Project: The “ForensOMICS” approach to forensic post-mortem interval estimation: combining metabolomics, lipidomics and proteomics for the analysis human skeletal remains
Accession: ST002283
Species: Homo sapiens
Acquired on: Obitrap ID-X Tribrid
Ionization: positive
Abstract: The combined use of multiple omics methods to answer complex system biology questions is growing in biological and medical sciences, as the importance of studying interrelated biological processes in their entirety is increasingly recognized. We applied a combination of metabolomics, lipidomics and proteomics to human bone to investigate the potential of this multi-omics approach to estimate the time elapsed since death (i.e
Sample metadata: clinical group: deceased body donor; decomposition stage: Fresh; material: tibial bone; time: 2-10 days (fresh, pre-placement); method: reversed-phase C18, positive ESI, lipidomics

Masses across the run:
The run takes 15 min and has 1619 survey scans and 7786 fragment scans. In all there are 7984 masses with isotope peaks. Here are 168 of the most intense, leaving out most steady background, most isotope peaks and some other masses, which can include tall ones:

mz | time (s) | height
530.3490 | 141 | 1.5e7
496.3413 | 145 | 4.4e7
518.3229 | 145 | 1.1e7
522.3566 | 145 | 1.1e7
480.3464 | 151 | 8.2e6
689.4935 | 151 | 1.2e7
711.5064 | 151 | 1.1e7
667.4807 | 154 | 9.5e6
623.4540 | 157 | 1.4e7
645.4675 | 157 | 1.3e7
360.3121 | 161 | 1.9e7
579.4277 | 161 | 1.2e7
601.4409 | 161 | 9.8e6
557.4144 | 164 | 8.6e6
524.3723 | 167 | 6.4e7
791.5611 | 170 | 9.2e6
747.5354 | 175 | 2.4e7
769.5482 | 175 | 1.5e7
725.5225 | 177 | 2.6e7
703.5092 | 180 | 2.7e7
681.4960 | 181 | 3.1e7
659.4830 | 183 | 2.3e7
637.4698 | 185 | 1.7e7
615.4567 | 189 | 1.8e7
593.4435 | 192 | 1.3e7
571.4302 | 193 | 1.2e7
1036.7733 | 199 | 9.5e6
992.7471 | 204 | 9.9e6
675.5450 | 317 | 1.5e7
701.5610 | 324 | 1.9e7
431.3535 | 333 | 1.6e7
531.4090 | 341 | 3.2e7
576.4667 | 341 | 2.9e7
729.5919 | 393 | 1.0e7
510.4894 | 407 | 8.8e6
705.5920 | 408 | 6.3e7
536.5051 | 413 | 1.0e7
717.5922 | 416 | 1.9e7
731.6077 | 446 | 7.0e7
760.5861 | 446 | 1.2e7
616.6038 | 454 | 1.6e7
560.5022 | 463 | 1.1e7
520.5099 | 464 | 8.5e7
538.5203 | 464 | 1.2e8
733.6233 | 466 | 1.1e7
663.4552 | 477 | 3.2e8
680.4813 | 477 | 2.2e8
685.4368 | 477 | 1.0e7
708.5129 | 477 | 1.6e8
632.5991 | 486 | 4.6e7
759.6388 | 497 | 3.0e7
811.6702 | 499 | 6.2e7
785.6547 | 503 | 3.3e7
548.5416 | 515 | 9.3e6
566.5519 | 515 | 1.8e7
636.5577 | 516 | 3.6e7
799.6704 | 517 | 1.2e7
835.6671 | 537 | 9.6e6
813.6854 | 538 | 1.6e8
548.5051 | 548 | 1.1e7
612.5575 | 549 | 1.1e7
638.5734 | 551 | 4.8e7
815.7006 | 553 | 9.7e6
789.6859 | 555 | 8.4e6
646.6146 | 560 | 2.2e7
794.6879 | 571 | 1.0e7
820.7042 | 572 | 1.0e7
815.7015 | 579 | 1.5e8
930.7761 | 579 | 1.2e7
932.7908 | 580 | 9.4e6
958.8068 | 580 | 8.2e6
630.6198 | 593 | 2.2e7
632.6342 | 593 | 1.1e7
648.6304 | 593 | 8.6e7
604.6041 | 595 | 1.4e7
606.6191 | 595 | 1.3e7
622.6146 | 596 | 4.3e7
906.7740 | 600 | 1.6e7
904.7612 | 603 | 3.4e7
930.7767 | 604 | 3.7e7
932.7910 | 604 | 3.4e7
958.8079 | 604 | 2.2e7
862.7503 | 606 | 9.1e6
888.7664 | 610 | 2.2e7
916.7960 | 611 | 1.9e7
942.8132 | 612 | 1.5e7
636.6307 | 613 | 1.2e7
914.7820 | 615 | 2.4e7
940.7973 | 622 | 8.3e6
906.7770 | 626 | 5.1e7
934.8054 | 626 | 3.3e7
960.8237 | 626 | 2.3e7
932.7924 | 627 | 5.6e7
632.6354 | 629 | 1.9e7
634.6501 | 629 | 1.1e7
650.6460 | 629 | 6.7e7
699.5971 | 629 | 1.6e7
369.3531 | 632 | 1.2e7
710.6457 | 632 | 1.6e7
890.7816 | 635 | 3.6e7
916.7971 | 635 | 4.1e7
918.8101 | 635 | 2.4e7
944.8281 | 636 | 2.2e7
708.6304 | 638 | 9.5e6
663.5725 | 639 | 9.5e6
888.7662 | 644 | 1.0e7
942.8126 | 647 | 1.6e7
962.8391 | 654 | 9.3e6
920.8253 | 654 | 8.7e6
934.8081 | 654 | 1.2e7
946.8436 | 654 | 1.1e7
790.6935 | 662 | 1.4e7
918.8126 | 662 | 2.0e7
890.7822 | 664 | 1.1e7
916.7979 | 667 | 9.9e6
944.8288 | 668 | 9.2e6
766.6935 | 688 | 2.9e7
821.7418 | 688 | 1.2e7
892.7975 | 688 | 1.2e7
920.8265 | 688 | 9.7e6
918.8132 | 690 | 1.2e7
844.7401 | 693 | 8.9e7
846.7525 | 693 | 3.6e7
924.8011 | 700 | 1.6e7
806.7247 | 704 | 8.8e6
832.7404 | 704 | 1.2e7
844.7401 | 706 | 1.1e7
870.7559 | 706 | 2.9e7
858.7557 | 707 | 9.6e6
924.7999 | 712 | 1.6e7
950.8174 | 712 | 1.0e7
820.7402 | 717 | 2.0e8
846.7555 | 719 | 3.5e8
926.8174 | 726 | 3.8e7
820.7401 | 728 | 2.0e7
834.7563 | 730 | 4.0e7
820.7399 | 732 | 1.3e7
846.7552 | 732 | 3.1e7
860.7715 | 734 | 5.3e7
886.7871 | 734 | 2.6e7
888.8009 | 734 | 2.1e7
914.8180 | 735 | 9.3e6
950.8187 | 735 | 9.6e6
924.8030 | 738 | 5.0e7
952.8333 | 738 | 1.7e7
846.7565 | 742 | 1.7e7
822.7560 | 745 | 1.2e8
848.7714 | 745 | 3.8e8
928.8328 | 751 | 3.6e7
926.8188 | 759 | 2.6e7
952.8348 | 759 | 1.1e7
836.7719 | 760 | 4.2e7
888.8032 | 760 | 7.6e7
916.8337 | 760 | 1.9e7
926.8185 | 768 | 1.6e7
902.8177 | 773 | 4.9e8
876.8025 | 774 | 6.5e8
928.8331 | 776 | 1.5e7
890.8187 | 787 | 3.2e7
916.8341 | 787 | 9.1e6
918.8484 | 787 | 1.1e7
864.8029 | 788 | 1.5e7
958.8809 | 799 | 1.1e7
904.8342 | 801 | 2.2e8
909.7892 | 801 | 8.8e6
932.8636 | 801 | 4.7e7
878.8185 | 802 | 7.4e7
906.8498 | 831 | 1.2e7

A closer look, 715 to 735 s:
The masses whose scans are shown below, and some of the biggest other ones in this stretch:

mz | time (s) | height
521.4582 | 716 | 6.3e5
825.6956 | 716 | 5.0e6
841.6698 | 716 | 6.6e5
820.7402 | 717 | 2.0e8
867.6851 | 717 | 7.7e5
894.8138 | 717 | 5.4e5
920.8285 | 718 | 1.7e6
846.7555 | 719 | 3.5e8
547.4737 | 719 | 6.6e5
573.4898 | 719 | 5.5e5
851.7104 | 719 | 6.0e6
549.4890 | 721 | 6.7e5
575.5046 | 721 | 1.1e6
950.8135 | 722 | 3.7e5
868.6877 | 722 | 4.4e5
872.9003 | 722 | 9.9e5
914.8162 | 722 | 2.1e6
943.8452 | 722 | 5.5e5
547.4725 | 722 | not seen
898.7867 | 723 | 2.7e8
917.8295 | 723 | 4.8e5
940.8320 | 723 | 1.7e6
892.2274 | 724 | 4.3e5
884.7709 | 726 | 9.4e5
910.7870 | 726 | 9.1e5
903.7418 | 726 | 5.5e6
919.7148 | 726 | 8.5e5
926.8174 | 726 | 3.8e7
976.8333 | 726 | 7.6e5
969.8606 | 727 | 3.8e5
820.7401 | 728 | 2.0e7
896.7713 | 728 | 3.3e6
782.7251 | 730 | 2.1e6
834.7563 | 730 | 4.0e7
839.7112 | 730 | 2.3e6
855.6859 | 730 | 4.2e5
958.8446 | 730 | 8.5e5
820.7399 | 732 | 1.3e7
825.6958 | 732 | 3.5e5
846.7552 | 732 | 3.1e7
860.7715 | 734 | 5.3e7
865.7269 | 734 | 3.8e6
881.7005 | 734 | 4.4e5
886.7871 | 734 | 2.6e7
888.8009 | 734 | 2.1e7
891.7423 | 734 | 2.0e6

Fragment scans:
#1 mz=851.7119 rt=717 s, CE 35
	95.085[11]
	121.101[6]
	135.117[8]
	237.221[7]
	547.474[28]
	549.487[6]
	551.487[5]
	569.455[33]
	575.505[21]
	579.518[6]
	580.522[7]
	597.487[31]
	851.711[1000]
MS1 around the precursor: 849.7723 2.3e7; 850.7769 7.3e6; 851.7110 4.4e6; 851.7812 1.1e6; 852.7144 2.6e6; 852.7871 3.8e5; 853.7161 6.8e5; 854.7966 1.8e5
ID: Ion C53H96NaO6+, likely [M+Na]+ of C53H96O6; structure open. Likely class: Glycerolipids.
Annotated peaks:
851.711 = precursor
580.522 = C40H68O2+•
575.505 = C37H67O4+
547.474 = C35H63O4+
237.221 = C16H29O+
135.117 = C10H15+
121.101 = C9H13+
95.085 = C7H11+

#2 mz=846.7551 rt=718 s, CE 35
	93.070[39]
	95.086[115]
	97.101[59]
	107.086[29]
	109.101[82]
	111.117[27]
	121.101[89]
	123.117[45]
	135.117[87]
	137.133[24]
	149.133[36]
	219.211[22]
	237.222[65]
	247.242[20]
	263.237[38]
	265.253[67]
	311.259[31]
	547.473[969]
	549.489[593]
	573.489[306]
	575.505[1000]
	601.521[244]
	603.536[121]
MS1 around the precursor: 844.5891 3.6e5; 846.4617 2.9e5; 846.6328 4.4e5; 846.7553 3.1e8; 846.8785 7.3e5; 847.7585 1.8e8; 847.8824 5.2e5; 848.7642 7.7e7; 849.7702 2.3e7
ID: Elutes with scan 1, and together they fit one molecule, C53H96O6, as [M+Na]+ there and [M+NH4]+ here. triacylglycerol; TG 50:3; C53H96O6; [M+NH4]+.
Annotated peaks:
603.536 = C39H71O4+
601.521 = C39H69O4+
575.505 = C37H67O4+
573.489 = C37H65O4+
549.489 = C35H65O4+
547.473 = C35H63O4+
265.253 = C18H33O+
237.222 = C16H29O+
135.117 = C10H15+
123.117 = C9H15+
121.101 = C9H13+
109.101 = C8H13+
97.101 = C7H13+
95.086 = C7H11+

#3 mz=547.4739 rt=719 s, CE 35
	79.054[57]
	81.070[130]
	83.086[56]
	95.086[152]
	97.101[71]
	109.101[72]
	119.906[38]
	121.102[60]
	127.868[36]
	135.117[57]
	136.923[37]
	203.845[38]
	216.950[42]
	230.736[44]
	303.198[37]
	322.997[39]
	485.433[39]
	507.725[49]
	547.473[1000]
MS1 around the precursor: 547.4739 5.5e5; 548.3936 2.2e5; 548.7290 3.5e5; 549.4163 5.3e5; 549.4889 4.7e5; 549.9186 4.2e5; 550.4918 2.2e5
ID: Comes out with scan 2, which has this ion among its fragments, so it may be a piece formed before the scan. From this scan alone: Tentative composition C35H63O4+.
Annotated peaks:
547.473 = precursor
135.117 = C10H15+
121.102 = C9H13+
109.101 = C8H13+
97.101 = C7H13+
95.086 = C7H11+
83.086 = C6H11+
81.070 = C6H9+
79.054 = C6H7+

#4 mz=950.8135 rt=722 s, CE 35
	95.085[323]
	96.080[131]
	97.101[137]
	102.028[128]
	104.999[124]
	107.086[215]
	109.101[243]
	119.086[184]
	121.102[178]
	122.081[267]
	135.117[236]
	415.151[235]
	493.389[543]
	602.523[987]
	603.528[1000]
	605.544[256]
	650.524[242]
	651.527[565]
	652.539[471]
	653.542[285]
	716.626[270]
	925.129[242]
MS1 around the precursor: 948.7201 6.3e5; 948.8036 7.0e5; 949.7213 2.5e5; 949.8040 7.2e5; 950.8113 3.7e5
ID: Composition C61H108NO6+; not identified further.

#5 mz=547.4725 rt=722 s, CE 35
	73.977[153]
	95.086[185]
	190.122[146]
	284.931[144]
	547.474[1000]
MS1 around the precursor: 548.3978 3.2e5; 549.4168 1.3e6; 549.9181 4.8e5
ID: Tentative composition C35H63O4+. This scan alone may not settle the call.

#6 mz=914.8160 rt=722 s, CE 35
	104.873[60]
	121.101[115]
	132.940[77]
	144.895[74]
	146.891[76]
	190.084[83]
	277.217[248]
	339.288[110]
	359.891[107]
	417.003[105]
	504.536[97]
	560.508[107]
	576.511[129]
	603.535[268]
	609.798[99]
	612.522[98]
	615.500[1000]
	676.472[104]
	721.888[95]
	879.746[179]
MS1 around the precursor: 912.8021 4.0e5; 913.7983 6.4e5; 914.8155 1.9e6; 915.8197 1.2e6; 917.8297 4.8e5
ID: Tentative composition C58H108NO6+.
Annotated peaks:
615.500 = C39H67O5+
612.522 = C36H70NO6+
603.535 = C39H71O4+
576.511 = C37H68O4+•
339.288 = C21H39O3+
277.217 = C18H29O2+
121.101 = C9H13+

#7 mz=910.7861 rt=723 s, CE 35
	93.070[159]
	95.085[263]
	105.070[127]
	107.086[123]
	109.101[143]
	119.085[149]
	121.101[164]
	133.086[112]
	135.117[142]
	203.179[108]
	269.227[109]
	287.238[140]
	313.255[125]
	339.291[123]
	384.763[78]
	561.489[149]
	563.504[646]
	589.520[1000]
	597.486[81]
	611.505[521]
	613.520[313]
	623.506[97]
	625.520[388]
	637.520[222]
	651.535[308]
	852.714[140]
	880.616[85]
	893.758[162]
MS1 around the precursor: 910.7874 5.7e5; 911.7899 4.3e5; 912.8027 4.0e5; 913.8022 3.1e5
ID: triacylglycerol; TG 55:6; C58H100O6; [M+NH4]+.
Annotated peaks:
893.758 = C58H101O6+ loss of NH3
651.535 = C43H71O4+
637.520 = C42H69O4+
625.520 = C41H69O4+
623.506 = C41H67O4+
613.520 = C40H69O4+
611.505 = C40H67O4+
597.486 = C39H65O4+
589.520 = C38H69O4+
563.504 = C36H67O4+
561.489 = C36H65O4+
339.291 = C21H39O3+
287.238 = C20H31O+
269.227 = C20H29+
203.179 = C15H23+
135.117 = C10H15+
121.101 = C9H13+
119.085 = C9H11+
109.101 = C8H13+
107.086 = C8H11+
105.070 = C8H9+
95.085 = C7H11+
93.070 = C7H9+

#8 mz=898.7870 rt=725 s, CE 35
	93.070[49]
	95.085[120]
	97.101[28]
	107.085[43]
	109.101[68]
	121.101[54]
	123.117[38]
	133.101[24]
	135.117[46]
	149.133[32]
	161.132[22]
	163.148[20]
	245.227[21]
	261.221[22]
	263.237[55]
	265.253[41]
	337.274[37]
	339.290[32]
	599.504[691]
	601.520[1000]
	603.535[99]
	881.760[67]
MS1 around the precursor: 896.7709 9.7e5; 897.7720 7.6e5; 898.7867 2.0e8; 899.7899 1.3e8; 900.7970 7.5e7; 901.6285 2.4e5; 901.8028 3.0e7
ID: triacylglycerol; TG 54:5; C57H100O6; [M+NH4]+.
Annotated peaks:
881.760 = C57H101O6+ loss of NH3
603.535 = C39H71O4+
601.520 = C39H69O4+
599.504 = C39H67O4+
265.253 = C18H33O+
263.237 = C18H31O+
135.117 = C10H15+
121.101 = C9H13+
109.101 = C8H13+
107.085 = C8H11+
95.085 = C7H11+
93.070 = C7H9+

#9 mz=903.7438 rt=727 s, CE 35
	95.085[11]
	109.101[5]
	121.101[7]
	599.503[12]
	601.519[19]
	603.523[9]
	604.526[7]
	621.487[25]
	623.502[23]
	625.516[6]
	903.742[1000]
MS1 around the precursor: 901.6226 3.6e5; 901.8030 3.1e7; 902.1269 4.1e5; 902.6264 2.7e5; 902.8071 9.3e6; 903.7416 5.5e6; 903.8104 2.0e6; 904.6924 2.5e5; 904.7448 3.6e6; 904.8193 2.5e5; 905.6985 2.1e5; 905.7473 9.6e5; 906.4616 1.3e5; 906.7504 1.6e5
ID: Ion C57H100NaO6+, likely [M+Na]+ of C57H100O6; structure open. Likely class: Glycerolipids.
Annotated peaks:
903.742 = precursor
625.516 = C39H70NaO4+
121.101 = C9H13+
109.101 = C8H13+
95.085 = C7H11+

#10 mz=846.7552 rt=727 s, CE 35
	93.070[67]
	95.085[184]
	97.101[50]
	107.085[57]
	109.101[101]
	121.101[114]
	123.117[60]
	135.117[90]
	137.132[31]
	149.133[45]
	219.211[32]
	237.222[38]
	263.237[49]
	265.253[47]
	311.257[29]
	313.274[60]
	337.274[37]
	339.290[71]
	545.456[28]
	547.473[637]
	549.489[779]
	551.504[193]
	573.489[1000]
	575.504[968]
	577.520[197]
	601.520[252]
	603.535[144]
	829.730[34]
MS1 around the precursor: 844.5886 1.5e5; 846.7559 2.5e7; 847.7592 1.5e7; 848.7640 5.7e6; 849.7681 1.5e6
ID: Appears at about the same time as scan 1, and together they fit one molecule, C53H96O6, as [M+Na]+ there and [M+NH4]+ here. Lipid: TG 50:3 (C53H96O6, [M+NH4]+). Sum composition; the individual chains are not resolved.
Annotated peaks:
603.535 = C39H71O4+
601.520 = C39H69O4+
577.520 = C37H69O4+
575.504 = C37H67O4+
573.489 = C37H65O4+
551.504 = C35H67O4+
549.489 = C35H65O4+
547.473 = C35H63O4+
339.290 = C21H39O3+
313.274 = C19H37O3+
265.253 = C18H33O+
263.237 = C18H31O+
149.133 = C11H17+
135.117 = C10H15+
123.117 = C9H15+
121.101 = C9H13+
109.101 = C8H13+
107.085 = C8H11+
97.101 = C7H13+
95.085 = C7H11+
93.070 = C7H9+

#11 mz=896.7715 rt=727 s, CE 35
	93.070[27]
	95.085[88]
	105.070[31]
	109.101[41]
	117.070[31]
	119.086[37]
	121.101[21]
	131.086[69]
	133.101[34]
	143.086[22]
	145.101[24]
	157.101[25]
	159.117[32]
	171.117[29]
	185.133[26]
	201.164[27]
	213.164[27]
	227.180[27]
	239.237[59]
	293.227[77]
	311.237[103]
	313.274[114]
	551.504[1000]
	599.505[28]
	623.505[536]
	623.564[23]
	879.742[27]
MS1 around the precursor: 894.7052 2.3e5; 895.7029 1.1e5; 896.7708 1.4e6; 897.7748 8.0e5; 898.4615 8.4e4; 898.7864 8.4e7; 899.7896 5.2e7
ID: triacylglycerol; TG 54:6; C57H98O6; [M+NH4]+.
Annotated peaks:
623.505 = C41H67O4+
551.504 = C35H67O4+
313.274 = C19H37O3+
311.237 = C22H31O+
293.227 = C22H29+
239.237 = C16H31O+
131.086 = C10H11+
109.101 = C8H13+
95.085 = C7H11+

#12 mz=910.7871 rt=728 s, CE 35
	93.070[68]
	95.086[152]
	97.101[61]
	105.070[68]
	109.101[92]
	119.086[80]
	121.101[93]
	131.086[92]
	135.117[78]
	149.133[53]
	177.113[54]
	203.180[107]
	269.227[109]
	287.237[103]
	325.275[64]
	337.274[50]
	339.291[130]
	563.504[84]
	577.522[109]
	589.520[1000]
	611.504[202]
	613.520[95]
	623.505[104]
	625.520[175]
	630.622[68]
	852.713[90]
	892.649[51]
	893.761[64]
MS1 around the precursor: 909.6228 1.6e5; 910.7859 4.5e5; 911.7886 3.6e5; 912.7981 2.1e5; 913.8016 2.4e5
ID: Ion C58H104NO6+, likely [M+NH4]+ of C58H100O6; structure open.
Annotated peaks:
893.761 = C58H101O6+ loss of NH3
625.520 = C41H69O4+
623.505 = C41H67O4+
613.520 = C40H69O4+
611.504 = C40H67O4+
589.520 = C38H69O4+
577.522 = C40H67NO+•
563.504 = C36H67O4+
339.291 = C21H39O3+
337.274 = C21H37O3+
325.275 = C20H37O3+
287.237 = C20H31O+
269.227 = C20H29+
203.180 = C15H23+
149.133 = C11H17+
135.117 = C10H15+
131.086 = C10H11+
121.101 = C9H13+
119.086 = C9H11+
109.101 = C8H13+
105.070 = C8H9+
97.101 = C7H13+
95.086 = C7H11+
93.070 = C7H9+

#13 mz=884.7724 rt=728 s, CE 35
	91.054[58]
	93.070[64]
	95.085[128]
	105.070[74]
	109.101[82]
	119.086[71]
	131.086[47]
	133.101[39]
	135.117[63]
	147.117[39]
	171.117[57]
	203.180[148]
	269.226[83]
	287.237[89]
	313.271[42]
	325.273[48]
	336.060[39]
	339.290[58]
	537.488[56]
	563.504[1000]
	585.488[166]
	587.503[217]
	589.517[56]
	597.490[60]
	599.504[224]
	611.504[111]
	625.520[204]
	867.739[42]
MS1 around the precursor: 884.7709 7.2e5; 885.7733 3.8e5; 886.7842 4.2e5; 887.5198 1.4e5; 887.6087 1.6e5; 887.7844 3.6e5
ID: Ion C56H102NO6+, likely [M+NH4]+ of C56H98O6; structure open.
Annotated peaks:
625.520 = C41H69O4+
611.504 = C40H67O4+
599.504 = C39H67O4+
597.490 = C39H65O4+
589.517 = C38H69O4+
587.503 = C38H67O4+
585.488 = C38H65O4+
563.504 = C36H67O4+
537.488 = C34H65O4+
339.290 = C21H39O3+
325.273 = C20H37O3+
287.237 = C20H31O+
269.226 = C20H29+
203.180 = C15H23+
171.117 = C13H15+
135.117 = C10H15+
131.086 = C10H11+
119.086 = C9H11+
109.101 = C8H13+
105.070 = C8H9+
95.085 = C7H11+
93.070 = C7H9+
91.054 = C7H7+

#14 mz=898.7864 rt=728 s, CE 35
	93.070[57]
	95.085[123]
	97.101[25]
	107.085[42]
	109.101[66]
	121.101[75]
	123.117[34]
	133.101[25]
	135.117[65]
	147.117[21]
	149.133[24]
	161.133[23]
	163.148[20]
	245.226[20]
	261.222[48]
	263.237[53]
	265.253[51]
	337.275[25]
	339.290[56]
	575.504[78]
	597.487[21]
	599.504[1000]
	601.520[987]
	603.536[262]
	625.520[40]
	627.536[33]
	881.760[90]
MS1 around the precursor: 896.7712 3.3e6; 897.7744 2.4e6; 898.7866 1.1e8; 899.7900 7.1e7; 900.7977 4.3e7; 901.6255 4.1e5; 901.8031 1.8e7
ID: Level 3: TG 54:5 | C57H100O6 | [M+NH4]+. Only the total of carbons and double bonds is known.
Annotated peaks:
881.760 = C57H101O6+ loss of NH3
603.536 = C39H71O4+
601.520 = C39H69O4+
599.504 = C39H67O4+
575.504 = C37H67O4+
339.290 = C21H39O3+
265.253 = C18H33O+
263.237 = C18H31O+
261.222 = C18H29O+
135.117 = C10H15+
121.101 = C9H13+
109.101 = C8H13+
107.085 = C8H11+
95.085 = C7H11+
93.070 = C7H9+

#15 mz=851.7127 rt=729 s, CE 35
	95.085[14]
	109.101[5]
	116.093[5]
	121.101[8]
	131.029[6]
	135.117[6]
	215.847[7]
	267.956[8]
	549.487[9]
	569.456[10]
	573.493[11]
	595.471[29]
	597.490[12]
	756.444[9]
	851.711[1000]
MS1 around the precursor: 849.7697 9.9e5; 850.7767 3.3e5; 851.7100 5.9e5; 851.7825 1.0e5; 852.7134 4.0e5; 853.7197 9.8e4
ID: Appears at about the same time as scan 2, and the two masses fit one molecule, C53H96O6, as [M+NH4]+ there and [M+Na]+ here. The ion is then C53H96NaO6+.
Annotated peaks:
851.711 = precursor
597.490 = C39H65O4+
595.471 = C37H64NaO4+
135.117 = C10H15+
121.101 = C9H13+
109.101 = C8H13+
95.085 = C7H11+

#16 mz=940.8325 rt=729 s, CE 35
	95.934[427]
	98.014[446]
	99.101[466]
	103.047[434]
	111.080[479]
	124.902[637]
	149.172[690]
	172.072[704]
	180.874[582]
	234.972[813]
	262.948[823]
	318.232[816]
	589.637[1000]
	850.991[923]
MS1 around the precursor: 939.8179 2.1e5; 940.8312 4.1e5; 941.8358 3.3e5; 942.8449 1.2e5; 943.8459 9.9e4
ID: Tentative composition C60H110NO6+. This scan alone may not settle the call. Much of the strong signal is not assigned to this ion.

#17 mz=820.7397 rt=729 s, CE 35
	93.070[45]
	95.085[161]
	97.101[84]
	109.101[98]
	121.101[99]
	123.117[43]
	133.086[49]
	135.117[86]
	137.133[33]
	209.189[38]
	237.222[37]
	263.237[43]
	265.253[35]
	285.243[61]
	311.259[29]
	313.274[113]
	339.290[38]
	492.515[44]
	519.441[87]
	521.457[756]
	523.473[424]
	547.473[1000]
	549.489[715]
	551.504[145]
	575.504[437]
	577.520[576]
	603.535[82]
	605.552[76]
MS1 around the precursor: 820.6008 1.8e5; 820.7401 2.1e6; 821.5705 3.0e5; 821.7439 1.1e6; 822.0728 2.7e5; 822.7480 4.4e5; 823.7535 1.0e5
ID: Level 3: TG 48:2 | C51H94O6 | [M+NH4]+.
Annotated peaks:
605.552 = C39H73O4+
603.535 = C39H71O4+
577.520 = C37H69O4+
575.504 = C37H67O4+
551.504 = C35H67O4+
549.489 = C35H65O4+
547.473 = C35H63O4+
523.473 = C33H63O4+
521.457 = C33H61O4+
519.441 = C33H59O4+
492.515 = C33H66NO+
313.274 = C19H37O3+
285.243 = C17H33O3+
263.237 = C18H31O+
135.117 = C10H15+
123.117 = C9H15+
121.101 = C9H13+
109.101 = C8H13+
97.101 = C7H13+
95.085 = C7H11+
93.070 = C7H9+

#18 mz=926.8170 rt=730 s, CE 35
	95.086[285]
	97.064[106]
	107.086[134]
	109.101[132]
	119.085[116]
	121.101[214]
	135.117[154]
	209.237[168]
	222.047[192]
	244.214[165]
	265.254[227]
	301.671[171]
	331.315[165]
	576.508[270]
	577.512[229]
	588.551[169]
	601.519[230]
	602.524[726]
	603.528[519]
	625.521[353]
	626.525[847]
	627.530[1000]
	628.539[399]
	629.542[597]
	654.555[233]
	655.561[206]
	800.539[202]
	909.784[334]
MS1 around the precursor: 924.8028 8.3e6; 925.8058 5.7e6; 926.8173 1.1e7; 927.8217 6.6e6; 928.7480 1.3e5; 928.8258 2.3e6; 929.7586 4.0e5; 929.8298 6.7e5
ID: Composition C59H108NO6+; not identified further.

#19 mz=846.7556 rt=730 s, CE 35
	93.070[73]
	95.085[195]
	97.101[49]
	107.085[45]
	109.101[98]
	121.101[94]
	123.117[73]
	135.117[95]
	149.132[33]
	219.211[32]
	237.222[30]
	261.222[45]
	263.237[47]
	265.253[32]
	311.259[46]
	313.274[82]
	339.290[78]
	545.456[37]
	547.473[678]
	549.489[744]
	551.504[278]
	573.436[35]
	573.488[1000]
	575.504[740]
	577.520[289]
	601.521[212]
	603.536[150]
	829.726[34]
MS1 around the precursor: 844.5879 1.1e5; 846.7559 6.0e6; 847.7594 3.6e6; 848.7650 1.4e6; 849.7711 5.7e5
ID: This mass peaks at the same time as that of scan 1, and together they fit one molecule, C53H96O6, as [M+Na]+ there and [M+NH4]+ here. [M+NH4]+ of TG 50:3, C53H96O6 (rule-based lipid annotation).
Annotated peaks:
603.536 = C39H71O4+
601.521 = C39H69O4+
577.520 = C37H69O4+
575.504 = C37H67O4+
573.488 = C37H65O4+
551.504 = C35H67O4+
549.489 = C35H65O4+
547.473 = C35H63O4+
339.290 = C21H39O3+
313.274 = C19H37O3+
311.259 = C19H35O3+
263.237 = C18H31O+
261.222 = C18H29O+
135.117 = C10H15+
123.117 = C9H15+
121.101 = C9H13+
109.101 = C8H13+
107.085 = C8H11+
97.101 = C7H13+
95.085 = C7H11+
93.070 = C7H9+

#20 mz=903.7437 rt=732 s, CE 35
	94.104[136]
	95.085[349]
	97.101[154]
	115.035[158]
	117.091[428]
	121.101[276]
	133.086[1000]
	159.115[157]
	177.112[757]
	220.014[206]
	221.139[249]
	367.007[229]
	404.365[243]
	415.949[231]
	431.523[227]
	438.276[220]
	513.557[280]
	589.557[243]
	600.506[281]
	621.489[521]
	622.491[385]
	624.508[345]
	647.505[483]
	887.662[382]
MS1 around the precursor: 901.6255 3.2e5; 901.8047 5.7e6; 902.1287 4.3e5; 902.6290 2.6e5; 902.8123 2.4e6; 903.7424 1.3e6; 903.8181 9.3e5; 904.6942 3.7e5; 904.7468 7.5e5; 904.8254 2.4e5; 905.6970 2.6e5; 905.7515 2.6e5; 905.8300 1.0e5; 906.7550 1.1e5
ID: Tentative composition C57H100NaO6+.
Annotated peaks:
624.508 = C39H69NaO4+•
621.489 = C41H65O4+
589.557 = C39H73O3+
438.276 = C28H38O4+•
404.365 = C27H48O2+•
121.101 = C9H13+
117.091 = C6H13O2+
97.101 = C7H13+
95.085 = C7H11+

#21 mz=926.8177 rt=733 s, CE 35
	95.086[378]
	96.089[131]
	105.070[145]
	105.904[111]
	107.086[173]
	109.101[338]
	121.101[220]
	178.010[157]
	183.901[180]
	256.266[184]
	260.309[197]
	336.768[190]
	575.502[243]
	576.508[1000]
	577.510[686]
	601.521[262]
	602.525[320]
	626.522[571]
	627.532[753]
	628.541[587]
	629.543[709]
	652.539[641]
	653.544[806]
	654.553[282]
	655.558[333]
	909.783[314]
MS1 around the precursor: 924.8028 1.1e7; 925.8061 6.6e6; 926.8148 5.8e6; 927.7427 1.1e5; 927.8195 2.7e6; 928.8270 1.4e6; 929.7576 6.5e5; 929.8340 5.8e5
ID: Tentative composition C59H108NO6+.

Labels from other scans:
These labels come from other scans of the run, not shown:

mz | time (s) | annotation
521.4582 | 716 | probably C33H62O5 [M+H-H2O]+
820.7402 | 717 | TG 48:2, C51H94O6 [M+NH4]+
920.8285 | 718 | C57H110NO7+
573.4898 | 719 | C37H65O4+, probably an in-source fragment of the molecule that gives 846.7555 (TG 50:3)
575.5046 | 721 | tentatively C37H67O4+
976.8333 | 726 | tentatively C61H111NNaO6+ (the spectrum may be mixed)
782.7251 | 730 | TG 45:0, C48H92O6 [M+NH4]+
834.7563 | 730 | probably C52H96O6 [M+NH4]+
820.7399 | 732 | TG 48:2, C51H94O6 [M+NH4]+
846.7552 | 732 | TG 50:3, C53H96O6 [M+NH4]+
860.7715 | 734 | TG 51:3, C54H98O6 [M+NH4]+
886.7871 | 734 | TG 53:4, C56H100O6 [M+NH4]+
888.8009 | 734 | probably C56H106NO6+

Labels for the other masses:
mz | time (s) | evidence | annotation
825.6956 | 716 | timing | probably [M+Na]+ of the molecule that gives 820.7402 (TG 48:2)
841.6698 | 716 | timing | probably [M+K]+ of the molecule that gives 820.7402 (TG 48:2)
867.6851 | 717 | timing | probably [M+K]+ of the molecule that gives 846.7555 (TG 50:3)
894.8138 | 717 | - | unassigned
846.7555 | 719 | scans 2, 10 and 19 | TG 50:3, C53H96O6 [M+NH4]+
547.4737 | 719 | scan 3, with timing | C35H63O4+, probably an in-source fragment of the molecule that gives 846.7555 (TG 50:3)
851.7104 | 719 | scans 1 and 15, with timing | probably [M+Na]+ of the molecule that gives 846.7555 (TG 50:3)
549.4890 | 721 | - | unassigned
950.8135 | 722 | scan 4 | probably C61H108NO6+
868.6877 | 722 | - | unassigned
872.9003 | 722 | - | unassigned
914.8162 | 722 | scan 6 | tentatively C58H108NO6+
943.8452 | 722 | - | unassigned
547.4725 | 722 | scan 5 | tentatively C35H63O4+ (not in the survey scan, so doubtful)
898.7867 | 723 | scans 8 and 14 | TG 54:5, C57H100O6 [M+NH4]+
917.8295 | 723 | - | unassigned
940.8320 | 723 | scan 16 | tentatively C60H110NO6+ (the spectrum may be mixed)
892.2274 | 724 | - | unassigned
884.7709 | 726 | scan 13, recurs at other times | probably C56H98O6 [M+NH4]+ (perhaps background, or a peak's tail)
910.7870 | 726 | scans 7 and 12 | TG 55:6, C58H100O6 [M+NH4]+
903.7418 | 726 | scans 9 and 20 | probably C57H100O6 [M+Na]+
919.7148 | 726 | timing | probably [M+K]+ of the molecule that gives 903.7418 (C57H100O6)
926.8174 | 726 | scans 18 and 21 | probably C59H108NO6+
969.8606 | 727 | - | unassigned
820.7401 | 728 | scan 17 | TG 48:2, C51H94O6 [M+NH4]+
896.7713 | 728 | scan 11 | TG 54:6, C57H98O6 [M+NH4]+
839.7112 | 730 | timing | probably [M+Na]+ of the molecule that gives 834.7563 (C52H96O6)
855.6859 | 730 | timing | probably [M+K]+ of the molecule that gives 834.7563 (C52H96O6)
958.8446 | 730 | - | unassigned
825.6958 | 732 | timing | probably [M+Na]+ of the molecule that gives 820.7399 (TG 48:2)
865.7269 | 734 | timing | probably [M+Na]+ of the molecule that gives 860.7715 (TG 51:3)
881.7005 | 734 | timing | probably [M+K]+ of the molecule that gives 860.7715 (TG 51:3)
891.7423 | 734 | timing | probably [M+Na]+ of the molecule that gives 886.7871 (TG 53:4)

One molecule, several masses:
- At 717 s, 3 masses probably come from one molecule, TG 48:2 (C51H94O6): 820.7402 [M+NH4]+, 825.6956 [M+Na]+ and 841.6698 [M+K]+.
- At 719 s, 5 masses probably come from one molecule, TG 50:3 (C53H96O6): 846.7555 [M+NH4]+, 851.7104 [M+Na]+, 867.6851 [M+K]+, 547.4737 fragment and 573.4898 fragment.
- At 726 s, 2 masses probably come from one molecule, C57H100O6: 903.7418 [M+Na]+ and 919.7148 [M+K]+.
- At 730 s, 3 masses probably come from one molecule, C52H96O6: 834.7563 [M+NH4]+, 839.7112 [M+Na]+ and 855.6859 [M+K]+.
- At 732 s, 2 masses probably come from one molecule, TG 48:2 (C51H94O6): 820.7399 [M+NH4]+ and 825.6958 [M+Na]+.
- At 734 s, 3 masses probably come from one molecule, TG 51:3 (C54H98O6): 860.7715 [M+NH4]+, 865.7269 [M+Na]+ and 881.7005 [M+K]+.
- At 734 s, 2 masses probably come from one molecule, TG 53:4 (C56H100O6): 886.7871 [M+NH4]+ and 891.7423 [M+Na]+.